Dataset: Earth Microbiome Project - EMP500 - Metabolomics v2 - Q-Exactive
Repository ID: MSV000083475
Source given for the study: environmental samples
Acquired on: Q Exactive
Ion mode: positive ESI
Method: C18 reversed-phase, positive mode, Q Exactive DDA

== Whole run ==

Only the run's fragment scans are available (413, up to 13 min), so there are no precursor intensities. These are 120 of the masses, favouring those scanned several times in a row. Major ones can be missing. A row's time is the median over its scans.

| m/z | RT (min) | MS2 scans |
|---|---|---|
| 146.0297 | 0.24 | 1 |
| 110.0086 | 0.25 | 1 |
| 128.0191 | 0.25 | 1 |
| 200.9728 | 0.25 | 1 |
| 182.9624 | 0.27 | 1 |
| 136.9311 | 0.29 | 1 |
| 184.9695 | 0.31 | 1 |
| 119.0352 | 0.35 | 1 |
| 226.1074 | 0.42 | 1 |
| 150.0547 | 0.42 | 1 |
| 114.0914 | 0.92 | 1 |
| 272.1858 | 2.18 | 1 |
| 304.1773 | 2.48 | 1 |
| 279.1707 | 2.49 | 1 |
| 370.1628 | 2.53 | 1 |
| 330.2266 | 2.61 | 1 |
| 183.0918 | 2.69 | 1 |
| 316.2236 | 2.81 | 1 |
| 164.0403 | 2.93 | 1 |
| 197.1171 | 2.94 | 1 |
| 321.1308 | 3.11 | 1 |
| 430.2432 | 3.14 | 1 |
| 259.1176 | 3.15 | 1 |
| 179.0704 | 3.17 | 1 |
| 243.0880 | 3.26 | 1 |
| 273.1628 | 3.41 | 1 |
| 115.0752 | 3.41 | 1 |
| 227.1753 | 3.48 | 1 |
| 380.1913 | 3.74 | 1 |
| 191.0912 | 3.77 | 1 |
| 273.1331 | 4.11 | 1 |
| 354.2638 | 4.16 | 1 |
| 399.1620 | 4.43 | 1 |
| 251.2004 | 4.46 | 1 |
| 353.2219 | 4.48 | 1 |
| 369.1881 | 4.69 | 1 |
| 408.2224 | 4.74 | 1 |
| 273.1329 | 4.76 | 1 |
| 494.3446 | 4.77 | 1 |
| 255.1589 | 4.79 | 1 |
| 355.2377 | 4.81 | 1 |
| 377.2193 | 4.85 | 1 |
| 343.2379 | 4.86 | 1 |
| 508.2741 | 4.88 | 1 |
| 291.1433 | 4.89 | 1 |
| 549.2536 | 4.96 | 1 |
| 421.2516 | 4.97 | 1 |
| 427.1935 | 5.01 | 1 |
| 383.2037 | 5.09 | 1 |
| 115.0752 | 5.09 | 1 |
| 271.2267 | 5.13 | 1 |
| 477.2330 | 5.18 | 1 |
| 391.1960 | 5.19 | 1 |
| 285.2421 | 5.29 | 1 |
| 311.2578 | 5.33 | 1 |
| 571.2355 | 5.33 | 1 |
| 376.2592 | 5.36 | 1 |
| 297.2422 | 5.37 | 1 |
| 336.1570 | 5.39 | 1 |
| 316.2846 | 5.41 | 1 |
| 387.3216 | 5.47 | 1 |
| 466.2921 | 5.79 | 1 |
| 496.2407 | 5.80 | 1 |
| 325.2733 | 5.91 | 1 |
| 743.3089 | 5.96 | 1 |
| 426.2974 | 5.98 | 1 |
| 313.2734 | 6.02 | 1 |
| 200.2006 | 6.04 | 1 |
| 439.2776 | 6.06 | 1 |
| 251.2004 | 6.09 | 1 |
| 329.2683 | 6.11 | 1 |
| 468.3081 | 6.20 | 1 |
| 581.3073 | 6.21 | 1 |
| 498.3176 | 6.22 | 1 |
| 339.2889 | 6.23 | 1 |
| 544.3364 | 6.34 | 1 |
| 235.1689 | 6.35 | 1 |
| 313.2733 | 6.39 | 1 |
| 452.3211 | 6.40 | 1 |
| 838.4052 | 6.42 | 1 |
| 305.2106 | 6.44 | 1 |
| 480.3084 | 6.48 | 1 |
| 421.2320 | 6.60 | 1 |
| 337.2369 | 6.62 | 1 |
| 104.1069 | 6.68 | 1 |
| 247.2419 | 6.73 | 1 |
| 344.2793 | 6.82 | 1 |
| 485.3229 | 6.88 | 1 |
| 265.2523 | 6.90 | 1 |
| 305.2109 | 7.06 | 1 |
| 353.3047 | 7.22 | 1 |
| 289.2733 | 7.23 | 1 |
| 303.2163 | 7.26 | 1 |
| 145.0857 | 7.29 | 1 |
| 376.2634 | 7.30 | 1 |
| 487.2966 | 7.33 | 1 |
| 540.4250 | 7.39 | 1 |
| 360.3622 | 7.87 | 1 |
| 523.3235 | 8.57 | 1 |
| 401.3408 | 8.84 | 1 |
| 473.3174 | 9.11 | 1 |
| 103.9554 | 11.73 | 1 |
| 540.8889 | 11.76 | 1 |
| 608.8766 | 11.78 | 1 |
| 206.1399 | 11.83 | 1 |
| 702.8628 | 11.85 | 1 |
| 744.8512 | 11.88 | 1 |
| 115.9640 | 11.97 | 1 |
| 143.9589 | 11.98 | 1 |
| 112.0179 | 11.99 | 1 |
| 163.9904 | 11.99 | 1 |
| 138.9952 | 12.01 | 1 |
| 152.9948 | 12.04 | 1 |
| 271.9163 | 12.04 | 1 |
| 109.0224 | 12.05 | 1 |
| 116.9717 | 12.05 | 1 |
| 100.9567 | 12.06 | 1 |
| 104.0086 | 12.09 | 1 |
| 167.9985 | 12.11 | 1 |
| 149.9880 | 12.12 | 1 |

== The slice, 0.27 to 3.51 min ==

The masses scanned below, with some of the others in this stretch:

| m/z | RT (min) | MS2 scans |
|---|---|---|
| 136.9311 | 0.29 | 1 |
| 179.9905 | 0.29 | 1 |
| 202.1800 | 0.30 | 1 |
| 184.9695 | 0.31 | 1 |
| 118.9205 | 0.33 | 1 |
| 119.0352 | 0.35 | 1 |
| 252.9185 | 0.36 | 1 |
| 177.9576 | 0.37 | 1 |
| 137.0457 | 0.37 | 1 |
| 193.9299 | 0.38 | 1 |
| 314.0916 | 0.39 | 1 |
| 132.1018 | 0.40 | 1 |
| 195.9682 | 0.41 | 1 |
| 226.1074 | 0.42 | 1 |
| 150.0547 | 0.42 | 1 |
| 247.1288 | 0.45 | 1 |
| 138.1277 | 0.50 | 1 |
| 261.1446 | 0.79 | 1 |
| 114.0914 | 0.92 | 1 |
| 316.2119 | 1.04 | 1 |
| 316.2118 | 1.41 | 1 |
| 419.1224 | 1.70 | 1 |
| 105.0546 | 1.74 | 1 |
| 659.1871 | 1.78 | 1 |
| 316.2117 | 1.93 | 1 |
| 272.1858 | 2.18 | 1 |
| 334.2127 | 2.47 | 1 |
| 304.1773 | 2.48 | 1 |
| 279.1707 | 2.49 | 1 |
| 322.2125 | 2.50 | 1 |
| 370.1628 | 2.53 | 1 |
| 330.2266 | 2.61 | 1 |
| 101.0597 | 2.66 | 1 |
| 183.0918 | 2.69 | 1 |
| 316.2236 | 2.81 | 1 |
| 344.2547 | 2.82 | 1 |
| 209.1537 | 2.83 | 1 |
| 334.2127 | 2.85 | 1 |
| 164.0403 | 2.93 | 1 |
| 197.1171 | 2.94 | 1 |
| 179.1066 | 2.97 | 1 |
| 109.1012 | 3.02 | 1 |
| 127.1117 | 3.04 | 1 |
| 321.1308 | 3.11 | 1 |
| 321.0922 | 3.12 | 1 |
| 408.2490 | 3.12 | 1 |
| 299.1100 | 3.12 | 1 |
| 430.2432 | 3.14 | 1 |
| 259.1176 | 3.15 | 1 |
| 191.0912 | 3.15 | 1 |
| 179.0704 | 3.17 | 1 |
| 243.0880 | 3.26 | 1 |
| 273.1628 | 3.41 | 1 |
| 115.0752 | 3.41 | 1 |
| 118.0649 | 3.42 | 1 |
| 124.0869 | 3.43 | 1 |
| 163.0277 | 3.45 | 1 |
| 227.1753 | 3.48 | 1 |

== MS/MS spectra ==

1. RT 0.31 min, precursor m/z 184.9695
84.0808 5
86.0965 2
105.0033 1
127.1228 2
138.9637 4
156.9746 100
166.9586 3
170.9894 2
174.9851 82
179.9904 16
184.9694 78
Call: Likely inorganic or metal-containing ion. Confidence 0.80.

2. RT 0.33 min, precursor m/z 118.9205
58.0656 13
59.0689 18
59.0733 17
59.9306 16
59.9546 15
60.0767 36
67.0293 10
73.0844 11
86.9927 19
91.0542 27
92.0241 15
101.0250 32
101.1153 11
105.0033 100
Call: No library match. No confident formula.

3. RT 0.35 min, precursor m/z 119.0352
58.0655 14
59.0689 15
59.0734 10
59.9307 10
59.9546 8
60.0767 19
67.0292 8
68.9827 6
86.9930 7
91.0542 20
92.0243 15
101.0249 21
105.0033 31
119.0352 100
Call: Ion formula probably C5H3N4+. Another ion of the same compound would help confirm this.

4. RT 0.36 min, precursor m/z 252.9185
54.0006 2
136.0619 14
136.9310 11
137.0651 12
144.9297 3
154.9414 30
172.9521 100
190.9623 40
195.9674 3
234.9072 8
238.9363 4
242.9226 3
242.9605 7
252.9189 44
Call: Likely inorganic or metal-containing ion. Confidence 0.80.

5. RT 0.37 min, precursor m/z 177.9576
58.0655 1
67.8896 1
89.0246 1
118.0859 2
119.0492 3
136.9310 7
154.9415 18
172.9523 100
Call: Likely inorganic or metal-containing ion. Confidence 0.80.

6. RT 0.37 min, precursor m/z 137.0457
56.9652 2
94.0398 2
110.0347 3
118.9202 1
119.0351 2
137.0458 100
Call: Ion C5H5N4O+, likely [M+H]+ of C5H4N4O; structure open. Confidence 0.98.
Structure candidates for C5H4N4O [M+H]+, most likely first:
Hypoxanthine, Oc1ncnc2nc[nH]c12 0.41
Allopurinol, Oc1ncnc2n[nH]cc12 0.12
2-Hydroxypurine, O=c1ncc2[nH]cnc2[nH]1 0.05
none of these 0.42
Annotated peaks:
137.0458 = C5H5N4O+ precursor
119.0351 = C5H3N4+ (loss of H2O)
110.0347 = C4H4N3O+ (loss of HCN)
94.0398 = C4H4N3+ (loss of HNCO)

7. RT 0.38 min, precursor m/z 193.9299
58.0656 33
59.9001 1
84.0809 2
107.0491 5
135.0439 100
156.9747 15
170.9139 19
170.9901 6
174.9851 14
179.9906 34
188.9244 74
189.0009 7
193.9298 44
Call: Likely inorganic or metal-containing ion. Confidence 0.80.

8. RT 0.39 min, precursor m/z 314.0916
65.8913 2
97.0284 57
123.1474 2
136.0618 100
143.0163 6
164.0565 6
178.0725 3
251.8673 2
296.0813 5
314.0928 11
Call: 5'-Deoxy-5'-(methylsulfinyl)adenosine, C11H15N5O4S, [M+H]+, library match (level 2). SMILES CS(=O)CC1OC(n2cnc3c(N)ncnc32)C(O)C1O.
Annotated peaks:
314.0928 = C11H16N5O4S+ precursor
178.0725 = C7H8N5O+
164.0565 = C6H6N5O+
143.0163 = C6H7O2S+
136.0618 = C5H6N5+ protonated adenine
97.0284 = C5H5O2+

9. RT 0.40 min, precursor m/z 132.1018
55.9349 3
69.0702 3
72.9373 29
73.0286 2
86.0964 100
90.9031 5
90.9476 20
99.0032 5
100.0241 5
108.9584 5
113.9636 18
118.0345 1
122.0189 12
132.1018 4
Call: [M+H]+ of C6H13NO2; a weak lead is Leucine, CC(C)CC(N)C(=O)O or something close to it. Confidence 0.56. Likely class: Carboxylic acids and derivatives.
Annotated peaks:
132.1018 = C6H14NO2+ precursor
86.0964 = C5H12N+ (loss of CH2O2)

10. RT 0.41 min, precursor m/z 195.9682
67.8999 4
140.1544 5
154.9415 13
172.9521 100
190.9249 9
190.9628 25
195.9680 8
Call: Likely inorganic or metal-containing ion. Confidence 0.80.

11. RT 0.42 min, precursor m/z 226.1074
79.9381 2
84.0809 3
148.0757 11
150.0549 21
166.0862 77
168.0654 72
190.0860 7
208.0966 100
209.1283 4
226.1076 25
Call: Ion C11H16NO4+, likely [M+H]+ of C11H15NO4; structure open. Confidence 0.95.
Structure candidates for C11H15NO4 [M+H]+, most likely first:
CCC1OCc2c(CO)cnc(CO)c2O1 0.17
CC(=O)CC(O)c1c(CO)cnc(C)c1O (in silico) 0.11
CC1(C)OCc2c(CO)cnc(CO)c2O1 0.03
none of these 0.69
Annotated peaks:
226.1076 = C11H16NO4+ precursor
208.0966 = C11H14NO3+ (loss of H2O)
190.0860 = C11H12NO2+ (loss of 2 H2O)
168.0654 = C8H10NO3+ (loss of C3H6O)
166.0862 = C9H12NO2+ (loss of C2H4O2)
150.0549 = C8H8NO2+ (loss of C3H8O2)
148.0757 = C9H10NO+ (loss of C2H6O3)

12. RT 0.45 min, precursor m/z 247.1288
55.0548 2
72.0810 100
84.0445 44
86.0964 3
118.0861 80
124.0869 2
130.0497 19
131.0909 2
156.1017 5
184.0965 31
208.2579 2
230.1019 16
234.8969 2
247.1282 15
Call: Likely gamma-glutamylvaline, CC(C)C(NC(=O)CCC(N)C(=O)O)C(=O)O (C10H18N2O5, [M+H]+). Confidence 0.71. Likely class: Carboxylic acids and derivatives.
Structure candidates for C10H18N2O5 [M+H]+, most likely first:
gamma-glutamylvaline, CC(C)C(NC(=O)CCC(N)C(=O)O)C(=O)O 0.71
2-amino-5-[[(1S)-1-carboxybutyl]amino]-5-oxopentanoic acid, CCCC(NC(=O)CCC(N)C(=O)O)C(=O)O 0.04
none of these 0.25
Annotated peaks:
247.1282 = C10H19N2O5+ precursor
230.1019 = C10H16NO5+ (loss of NH3)
184.0965 = C9H14NO3+ (loss of CH5NO2)
156.1017 = C8H14NO2+ (loss of C2H5NO3)
130.0497 = C5H8NO3+
118.0861 = C5H12NO2+
84.0445 = C4H6NO+
72.0810 = C4H10N+ valine immonium

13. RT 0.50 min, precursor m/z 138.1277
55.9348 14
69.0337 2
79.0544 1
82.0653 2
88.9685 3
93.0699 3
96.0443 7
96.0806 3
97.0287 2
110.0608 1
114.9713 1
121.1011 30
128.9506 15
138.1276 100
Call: Composition C9H16N+; not identified further.

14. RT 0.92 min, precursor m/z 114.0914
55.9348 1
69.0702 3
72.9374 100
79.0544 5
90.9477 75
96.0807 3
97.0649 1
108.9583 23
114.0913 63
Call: Ion formula probably C6H12NO+. Much of the strong signal is not assigned to this ion.

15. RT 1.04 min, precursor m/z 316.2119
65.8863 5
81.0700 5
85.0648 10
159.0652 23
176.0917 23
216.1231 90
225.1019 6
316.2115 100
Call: [M+H]+ of C16H29NO5; best candidate, uncertain: COC(=O)CCC(=O)OCCN1C(C)(C)CC(O)CC1(C)C. Confidence 0.64.
Structure candidates for C16H29NO5 [M+H]+, most likely first:
COC(=O)CCC(=O)OCCN1C(C)(C)CC(O)CC1(C)C 0.64
C=C(CC(=O)OC)OOCCN1C(C)(C)CC(O)CC1(C)C 0.06
COC(=O)CCC(=O)OCCN1C(C)(C)CCC(O)C1(C)C 0.03
none of these 0.27
Annotated peaks:
316.2115 = C16H30NO5+ precursor
216.1231 = C10H18NO4+
176.0917 = C7H14NO4+
159.0652 = C7H11O4+
85.0648 = C5H9O+
81.0700 = C6H9+

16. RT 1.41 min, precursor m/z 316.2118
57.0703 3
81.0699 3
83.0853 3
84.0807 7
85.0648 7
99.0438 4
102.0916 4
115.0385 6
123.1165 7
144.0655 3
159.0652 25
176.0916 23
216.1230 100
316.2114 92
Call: [M+H]+ of C16H29NO5; best candidate, uncertain: COC(=O)CCC(=O)OCCN1C(C)(C)CC(O)CC1(C)C. Confidence 0.66.
Structure candidates for C16H29NO5 [M+H]+, most likely first:
COC(=O)CCC(=O)OCCN1C(C)(C)CC(O)CC1(C)C 0.66
C=C(CC(=O)OC)OOCCN1C(C)(C)CC(O)CC1(C)C 0.06
COC(=O)CCC(=O)OCCN1C(C)(C)CCC(O)C1(C)C 0.03
none of these 0.25
Annotated peaks:
316.2114 = C16H30NO5+ precursor
216.1230 = C10H18NO4+
176.0916 = C7H14NO4+
159.0652 = C7H11O4+
123.1165 = C9H15+
115.0385 = C5H7O3+
102.0916 = C5H12NO+
85.0648 = C5H9O+
84.0807 = C5H10N+

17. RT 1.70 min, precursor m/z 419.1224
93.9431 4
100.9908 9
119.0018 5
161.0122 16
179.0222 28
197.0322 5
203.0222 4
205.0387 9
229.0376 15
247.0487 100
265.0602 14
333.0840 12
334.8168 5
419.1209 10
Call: Likely metal adduct ion. Confidence 0.65.

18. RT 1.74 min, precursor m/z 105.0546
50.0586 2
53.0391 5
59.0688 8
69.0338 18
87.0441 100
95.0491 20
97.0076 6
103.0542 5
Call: Ion C4H9O3+, likely [M+H]+ of C4H8O3; structure open. Confidence 0.73.
Structure candidates for C4H8O3 [M+H]+, most likely first:
4-Hydroxybutyric acid, O=C(O)CCCO 0.12
none of these 0.88
Annotated peaks:
87.0441 = C4H7O2+ (loss of H2O)
69.0338 = C4H5O+ (loss of 2 H2O)

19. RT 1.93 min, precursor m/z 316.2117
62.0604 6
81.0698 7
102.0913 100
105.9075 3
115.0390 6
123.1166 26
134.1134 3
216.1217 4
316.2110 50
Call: Ion C16H30NO5+, likely [M+H]+ of C16H29NO5; structure open. Confidence 0.89. Likely class: Fatty Acyls.
Structure candidates for C16H29NO5 [M+H]+, most likely first:
COC(=O)CCC(=O)OCCN1C(C)(C)CC(O)CC1(C)C 0.11
CC1(C)CC(OC(=O)CCCC(=O)O)CC(C)(C)N1CCO (in silico) 0.03
COC(=O)CCC(=O)OC1CC(C)(C)N(CCO)C(C)(C)C1 (in silico) 0.03
none of these 0.83
Annotated peaks:
316.2110 = C16H30NO5+ precursor
123.1166 = C9H15+
115.0390 = C5H7O3+
102.0913 = C5H12NO+
81.0698 = C6H9+
62.0604 = C2H8NO+

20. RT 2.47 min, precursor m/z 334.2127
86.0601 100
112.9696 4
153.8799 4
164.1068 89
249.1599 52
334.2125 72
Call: Ion C18H28N3O3+, likely [M+H]+ of C18H27N3O3; structure open. Confidence 0.82.
Annotated peaks:
334.2125 = C18H28N3O3+ precursor
249.1599 = C14H21N2O2+ (loss of C4H7NO)
164.1068 = C10H14NO+
86.0601 = C4H8NO+

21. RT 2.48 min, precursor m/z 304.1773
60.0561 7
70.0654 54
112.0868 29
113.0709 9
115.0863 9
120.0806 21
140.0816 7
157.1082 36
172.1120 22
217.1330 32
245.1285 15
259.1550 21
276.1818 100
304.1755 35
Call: [M+H]+ of C15H21N5O2; a weak lead is N=C(N)NCCCC1NC(=O)C(Cc2ccccc2)NC1=O or something close to it. Confidence 0.62.
Annotated peaks:
304.1755 = C15H22N5O2+ precursor
276.1818 = C14H22N5O+ (loss of CO)
259.1550 = C14H19N4O+ (loss of CH3NO)
245.1285 = C14H17N2O2+ (loss of CH5N3)
217.1330 = C13H17N2O+ (loss of C2H5N3O)
172.1120 = C12H14N+
157.1082 = C6H13N4O+
140.0816 = C6H10N3O+
120.0806 = C8H10N+
115.0863 = C5H11N2O+
113.0709 = C5H9N2O+
112.0868 = C5H10N3+
70.0654 = C4H8N+

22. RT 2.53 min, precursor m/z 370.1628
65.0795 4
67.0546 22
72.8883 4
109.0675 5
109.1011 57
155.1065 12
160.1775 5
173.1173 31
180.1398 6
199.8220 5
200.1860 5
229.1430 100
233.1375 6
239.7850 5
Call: Composition C14H29NO8P+; not identified further. Confidence 0.99. Likely class: Glycerophospholipids.
Annotated peaks:
233.1375 = C11H21O5+
229.1430 = C12H21O4+
173.1173 = C9H17O3+
155.1065 = C9H15O2+
109.1011 = C8H13+
67.0546 = C5H7+

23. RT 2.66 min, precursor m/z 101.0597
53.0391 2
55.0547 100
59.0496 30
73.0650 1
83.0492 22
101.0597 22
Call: Ion C5H9O2+, likely [M+H]+ of C5H8O2; structure open. Confidence 0.96. Likely class: Lactones.
Structure candidates for C5H8O2 [M+H]+, most likely first:
5-valerolactone, O=C1CCCCO1 0.24
pent-2-enoic acid, CCC=CC(=O)O 0.09
4-ethyloxetan-2-one, CCC1CC(=O)O1 0.05
none of these 0.62
Annotated peaks:
101.0597 = C5H9O2+ precursor
83.0492 = C5H7O+ (loss of H2O)
59.0496 = C3H7O+ (loss of C2H2O)
55.0547 = C4H7+ (loss of CH2O2)

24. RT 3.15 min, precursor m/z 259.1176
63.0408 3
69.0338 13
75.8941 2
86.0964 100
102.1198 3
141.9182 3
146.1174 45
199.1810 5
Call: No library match. No confident formula. Fragments with one fitting formula: 86.0964 C5H12N+, 69.0338 C4H5O+. Commonly read as 86.0964 (leucine or isoleucine immonium), though other structures fit.

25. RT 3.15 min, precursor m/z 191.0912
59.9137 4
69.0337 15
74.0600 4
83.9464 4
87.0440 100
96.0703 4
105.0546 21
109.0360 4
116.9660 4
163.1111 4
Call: Ion C8H15O5+, likely [M+H]+ of C8H14O5; structure open. Confidence 0.94.
Structure candidates for C8H14O5 [M+H]+, most likely first:
CC(O)CC(=O)OC(C)CC(=O)O 0.21
none of these 0.79
Annotated peaks:
105.0546 = C4H9O3+ (loss of C4H6O2)
87.0440 = C4H7O2+
69.0337 = C4H5O+

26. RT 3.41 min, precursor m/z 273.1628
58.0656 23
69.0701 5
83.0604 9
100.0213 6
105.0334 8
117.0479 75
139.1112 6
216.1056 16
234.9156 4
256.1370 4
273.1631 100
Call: Ion formula probably C13H25N2O2S+. Confidence 0.73.
Annotated peaks:
273.1631 = C13H25N2O2S+ precursor
256.1370 = C13H22NO2S+ (loss of NH3)
216.1056 = C10H18NO2S+ (loss of C3H7N)
139.1112 = C9H15O+
117.0479 = C4H9N2S+
105.0334 = C7H5O+
100.0213 = C4H6NS+
83.0604 = C4H7N2+
69.0701 = C5H9+
58.0656 = C3H8N+

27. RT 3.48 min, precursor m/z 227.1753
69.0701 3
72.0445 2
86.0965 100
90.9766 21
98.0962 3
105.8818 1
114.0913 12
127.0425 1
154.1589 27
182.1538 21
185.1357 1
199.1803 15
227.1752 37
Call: Composition C12H23N2O2+; not identified further. Confidence 1.00. Likely class: Carboxylic acids and derivatives.
Annotated peaks:
227.1752 = C12H23N2O2+ precursor
199.1803 = C11H23N2O+ (loss of CO)
182.1538 = C11H20NO+ (loss of CH3NO)
154.1589 = C10H20N+ (loss of C2H3NO2)
114.0913 = C6H12NO+
86.0965 = C5H12N+

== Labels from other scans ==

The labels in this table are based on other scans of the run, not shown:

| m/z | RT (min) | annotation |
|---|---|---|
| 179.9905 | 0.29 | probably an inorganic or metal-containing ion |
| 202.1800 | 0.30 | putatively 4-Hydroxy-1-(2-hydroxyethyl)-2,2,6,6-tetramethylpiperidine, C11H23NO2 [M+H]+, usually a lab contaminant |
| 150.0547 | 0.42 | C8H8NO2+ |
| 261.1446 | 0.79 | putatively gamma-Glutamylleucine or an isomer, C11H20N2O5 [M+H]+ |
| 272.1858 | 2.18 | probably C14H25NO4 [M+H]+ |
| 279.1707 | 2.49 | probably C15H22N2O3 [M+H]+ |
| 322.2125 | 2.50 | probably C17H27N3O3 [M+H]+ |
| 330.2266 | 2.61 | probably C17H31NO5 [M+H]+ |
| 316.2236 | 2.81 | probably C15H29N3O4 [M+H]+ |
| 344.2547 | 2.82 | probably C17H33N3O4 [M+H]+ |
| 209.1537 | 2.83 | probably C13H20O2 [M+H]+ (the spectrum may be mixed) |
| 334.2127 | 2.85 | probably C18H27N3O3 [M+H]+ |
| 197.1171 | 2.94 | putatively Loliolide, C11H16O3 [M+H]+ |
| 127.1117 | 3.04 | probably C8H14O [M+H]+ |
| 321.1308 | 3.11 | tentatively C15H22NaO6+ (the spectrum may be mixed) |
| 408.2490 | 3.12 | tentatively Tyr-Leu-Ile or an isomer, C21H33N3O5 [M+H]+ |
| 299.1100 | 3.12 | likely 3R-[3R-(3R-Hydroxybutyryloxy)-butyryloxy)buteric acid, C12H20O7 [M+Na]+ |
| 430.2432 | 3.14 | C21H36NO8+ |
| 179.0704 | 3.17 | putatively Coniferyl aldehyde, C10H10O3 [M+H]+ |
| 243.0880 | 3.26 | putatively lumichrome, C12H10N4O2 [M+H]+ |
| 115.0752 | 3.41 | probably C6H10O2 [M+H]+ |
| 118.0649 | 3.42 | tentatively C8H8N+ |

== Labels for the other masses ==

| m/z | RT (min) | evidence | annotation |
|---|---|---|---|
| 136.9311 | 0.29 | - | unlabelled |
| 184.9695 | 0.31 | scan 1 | probably an inorganic or metal-containing ion |
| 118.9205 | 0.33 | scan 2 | unlabelled |
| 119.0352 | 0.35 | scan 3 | tentatively C5H3N4+ |
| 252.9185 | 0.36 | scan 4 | probably an inorganic or metal-containing ion |
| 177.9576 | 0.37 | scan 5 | probably an inorganic or metal-containing ion |
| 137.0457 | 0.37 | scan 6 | probably C5H4N4O [M+H]+ |
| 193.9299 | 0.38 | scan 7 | probably an inorganic or metal-containing ion |
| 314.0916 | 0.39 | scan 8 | putatively 5'-Deoxy-5'-(methylsulfinyl)adenosine, C11H15N5O4S [M+H]+ |
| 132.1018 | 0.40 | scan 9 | tentatively Leucine or an isomer, C6H13NO2 [M+H]+ |
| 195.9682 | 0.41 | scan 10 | probably an inorganic or metal-containing ion |
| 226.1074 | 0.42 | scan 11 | probably C11H15NO4 [M+H]+ |
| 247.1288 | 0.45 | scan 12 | likely gamma-glutamylvaline, C10H18N2O5 [M+H]+ |
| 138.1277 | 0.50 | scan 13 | probably C9H16N+ |
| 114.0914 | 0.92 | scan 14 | tentatively C6H12NO+ (the spectrum may be mixed) |
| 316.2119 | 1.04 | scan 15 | tentatively COC(=O)CCC(=O)OCCN1C(C)(C)CC(O)CC1(C)C, C16H29NO5 [M+H]+, usually a lab contaminant |
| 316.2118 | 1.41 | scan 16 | tentatively COC(=O)CCC(=O)OCCN1C(C)(C)CC(O)CC1(C)C, C16H29NO5 [M+H]+, usually a lab contaminant |
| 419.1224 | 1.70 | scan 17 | probably a metal adduct ion |
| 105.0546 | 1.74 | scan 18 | probably C4H8O3 [M+H]+ |
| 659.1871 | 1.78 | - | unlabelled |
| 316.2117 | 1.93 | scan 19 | probably C16H29NO5 [M+H]+ |
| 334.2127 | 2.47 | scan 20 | probably C18H27N3O3 [M+H]+ |
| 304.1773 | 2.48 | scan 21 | tentatively N=C(N)NCCCC1NC(=O)C(Cc2ccccc2)NC1=O or an isomer, C15H21N5O2 [M+H]+ |
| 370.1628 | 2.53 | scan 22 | C14H29NO8P+ |
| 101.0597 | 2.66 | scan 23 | probably C5H8O2 [M+H]+ |
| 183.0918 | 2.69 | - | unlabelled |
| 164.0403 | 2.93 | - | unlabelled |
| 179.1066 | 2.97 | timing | probably [M+H-H2O]+ of the molecule that gives 197.1171 (putatively Loliolide) |
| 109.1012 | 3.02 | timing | probably [M+H-H2O]+ of the molecule that gives 127.1117 (C8H14O) |
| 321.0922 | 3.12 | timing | probably [M+2Na-H]+ of the molecule that gives 299.1100 (C12H20O7) |
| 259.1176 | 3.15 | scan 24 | unlabelled |
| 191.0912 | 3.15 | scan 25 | probably C8H14O5 [M+H]+ |
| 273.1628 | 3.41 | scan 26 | tentatively C13H25N2O2S+ |
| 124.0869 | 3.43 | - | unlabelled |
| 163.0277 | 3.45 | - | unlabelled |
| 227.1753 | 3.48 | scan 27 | C12H23N2O2+ |

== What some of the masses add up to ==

- At 2.94 min, 2 masses probably come from one molecule, putatively Loliolide (C11H16O3): 197.1171 [M+H]+ and 179.1066 [M+H-H2O]+.
- At 3.04 min, 2 masses probably come from one molecule, C8H14O: 127.1117 [M+H]+ and 109.1012 [M+H-H2O]+.
- At 3.12 min, 2 masses probably come from one molecule, likely 3R-[3R-(3R-Hydroxybutyryloxy)-butyryloxy)buteric acid (C12H20O7): 299.1100 [M+Na]+ and 321.0922 [M+2Na-H]+.